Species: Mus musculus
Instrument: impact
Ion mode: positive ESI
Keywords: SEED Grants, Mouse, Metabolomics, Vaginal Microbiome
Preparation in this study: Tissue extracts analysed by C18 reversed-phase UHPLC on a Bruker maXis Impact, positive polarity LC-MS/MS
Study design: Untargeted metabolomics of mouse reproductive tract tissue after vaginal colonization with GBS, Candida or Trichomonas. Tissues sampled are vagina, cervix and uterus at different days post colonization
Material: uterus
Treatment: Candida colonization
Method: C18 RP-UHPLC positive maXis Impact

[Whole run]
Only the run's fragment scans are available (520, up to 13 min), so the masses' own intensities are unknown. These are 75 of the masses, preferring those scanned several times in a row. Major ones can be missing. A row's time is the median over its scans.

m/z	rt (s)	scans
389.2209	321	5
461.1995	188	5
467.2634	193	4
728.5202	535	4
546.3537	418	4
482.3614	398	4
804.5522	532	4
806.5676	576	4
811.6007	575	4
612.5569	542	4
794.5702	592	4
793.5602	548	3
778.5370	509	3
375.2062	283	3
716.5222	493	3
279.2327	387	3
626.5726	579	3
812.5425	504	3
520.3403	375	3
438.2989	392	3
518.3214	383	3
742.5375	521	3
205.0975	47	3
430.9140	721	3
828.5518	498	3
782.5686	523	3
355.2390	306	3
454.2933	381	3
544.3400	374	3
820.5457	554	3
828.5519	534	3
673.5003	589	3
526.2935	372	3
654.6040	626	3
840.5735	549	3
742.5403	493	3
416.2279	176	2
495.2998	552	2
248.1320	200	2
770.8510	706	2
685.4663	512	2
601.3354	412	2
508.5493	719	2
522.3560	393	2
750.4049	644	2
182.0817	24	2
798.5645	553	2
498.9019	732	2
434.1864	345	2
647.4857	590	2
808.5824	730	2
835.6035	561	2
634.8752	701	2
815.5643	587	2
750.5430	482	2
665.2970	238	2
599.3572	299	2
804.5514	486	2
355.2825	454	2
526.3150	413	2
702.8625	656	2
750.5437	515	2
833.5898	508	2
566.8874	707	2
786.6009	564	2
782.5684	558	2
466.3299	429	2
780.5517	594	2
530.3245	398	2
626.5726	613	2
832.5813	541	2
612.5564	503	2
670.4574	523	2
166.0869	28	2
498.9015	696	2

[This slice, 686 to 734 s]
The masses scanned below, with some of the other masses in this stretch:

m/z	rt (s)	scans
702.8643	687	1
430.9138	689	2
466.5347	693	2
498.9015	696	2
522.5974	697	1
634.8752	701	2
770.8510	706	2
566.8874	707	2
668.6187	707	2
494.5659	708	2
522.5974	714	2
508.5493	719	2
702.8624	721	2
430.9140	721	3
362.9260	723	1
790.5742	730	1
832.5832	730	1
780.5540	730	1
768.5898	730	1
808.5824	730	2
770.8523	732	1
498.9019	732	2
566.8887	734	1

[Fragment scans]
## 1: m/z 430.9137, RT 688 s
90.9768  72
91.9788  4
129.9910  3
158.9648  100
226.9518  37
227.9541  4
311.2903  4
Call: Likely salt cluster ion. (p = 0.84)

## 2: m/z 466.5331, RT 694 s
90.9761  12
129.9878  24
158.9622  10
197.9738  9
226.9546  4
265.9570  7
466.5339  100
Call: Likely inorganic or metal-containing ion. (p = 0.80)

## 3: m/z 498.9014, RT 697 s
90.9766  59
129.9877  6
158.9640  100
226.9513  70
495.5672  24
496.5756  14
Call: Likely salt cluster ion. (p = 0.96)

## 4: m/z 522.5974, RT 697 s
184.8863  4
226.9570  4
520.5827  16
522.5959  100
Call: Tentative composition C36H76N+.

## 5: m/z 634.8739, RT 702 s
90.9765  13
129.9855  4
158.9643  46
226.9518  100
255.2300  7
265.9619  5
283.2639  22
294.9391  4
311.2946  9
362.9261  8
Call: Likely salt cluster ion. (p = 0.80)

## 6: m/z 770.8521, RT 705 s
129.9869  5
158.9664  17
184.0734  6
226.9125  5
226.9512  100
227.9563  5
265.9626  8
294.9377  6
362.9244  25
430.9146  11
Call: Likely salt cluster ion. A better scan would help confirm this. (p = 0.88)

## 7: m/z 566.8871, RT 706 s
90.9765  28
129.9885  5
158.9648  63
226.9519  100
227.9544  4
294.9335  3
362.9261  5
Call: Likely salt cluster ion. (p = 0.80)

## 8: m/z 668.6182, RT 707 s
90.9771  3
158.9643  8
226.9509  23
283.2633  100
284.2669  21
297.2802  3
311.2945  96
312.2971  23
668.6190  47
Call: Tentative composition C41H82NO5+.
Peak assignments: 283.2633: C18H35O2+; 311.2945: C20H39O2+; 668.6190: precursor

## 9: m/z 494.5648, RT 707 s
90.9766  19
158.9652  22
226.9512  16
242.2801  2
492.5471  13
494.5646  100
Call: Likely inorganic or metal-containing ion. (p = 0.80)

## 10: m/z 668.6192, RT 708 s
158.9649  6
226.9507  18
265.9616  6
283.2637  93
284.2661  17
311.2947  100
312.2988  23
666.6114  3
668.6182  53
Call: Tentative composition C41H82NO5+.
Peak assignments: 283.2637: C18H35O2+; 311.2947: C20H39O2+; 668.6182: precursor

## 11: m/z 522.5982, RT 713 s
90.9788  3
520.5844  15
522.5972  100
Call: Ion formula C36H76N+; adduct and structure open.

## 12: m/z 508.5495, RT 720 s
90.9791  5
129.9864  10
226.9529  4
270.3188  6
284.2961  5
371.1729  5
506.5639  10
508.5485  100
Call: Likely inorganic or metal-containing ion. (p = 0.65)

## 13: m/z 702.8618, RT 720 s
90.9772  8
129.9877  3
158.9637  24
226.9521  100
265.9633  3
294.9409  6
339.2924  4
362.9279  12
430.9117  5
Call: Likely salt cluster ion. A better scan would help confirm this. (p = 0.72)

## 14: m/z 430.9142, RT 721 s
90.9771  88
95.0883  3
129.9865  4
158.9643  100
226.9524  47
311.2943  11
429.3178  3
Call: Likely salt cluster ion. (p = 0.84)

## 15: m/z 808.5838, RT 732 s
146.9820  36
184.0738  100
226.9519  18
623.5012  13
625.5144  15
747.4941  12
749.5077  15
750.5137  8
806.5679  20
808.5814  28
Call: Probably PC 38:5, C46H82NO8P, as [M+H]+. A better scan would help confirm this. (p = 0.72).
Peak assignments: 623.5012: C34H72O7P+; 808.5814: precursor

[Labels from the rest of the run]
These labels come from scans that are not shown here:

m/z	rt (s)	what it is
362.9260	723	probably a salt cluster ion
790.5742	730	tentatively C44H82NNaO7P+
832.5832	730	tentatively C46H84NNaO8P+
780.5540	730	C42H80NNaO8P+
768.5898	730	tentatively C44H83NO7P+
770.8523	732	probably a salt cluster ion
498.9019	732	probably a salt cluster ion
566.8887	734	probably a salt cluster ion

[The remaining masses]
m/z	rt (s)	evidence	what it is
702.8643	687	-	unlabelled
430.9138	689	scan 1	probably a salt cluster ion
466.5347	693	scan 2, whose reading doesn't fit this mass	unlabelled
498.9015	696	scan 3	probably a salt cluster ion
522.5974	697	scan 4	tentatively C36H76N+
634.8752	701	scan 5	probably a salt cluster ion
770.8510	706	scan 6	probably a salt cluster ion
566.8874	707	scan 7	probably a salt cluster ion
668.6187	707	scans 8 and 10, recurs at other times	tentatively C41H82NO5+ (perhaps background, or a peak's tail)
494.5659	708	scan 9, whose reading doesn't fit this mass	unlabelled
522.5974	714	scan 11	probably C36H76N+
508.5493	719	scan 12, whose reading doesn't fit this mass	unlabelled
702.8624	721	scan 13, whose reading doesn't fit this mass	unlabelled
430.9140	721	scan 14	probably a salt cluster ion
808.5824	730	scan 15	likely PC 38:5, C46H82NO8P [M+H]+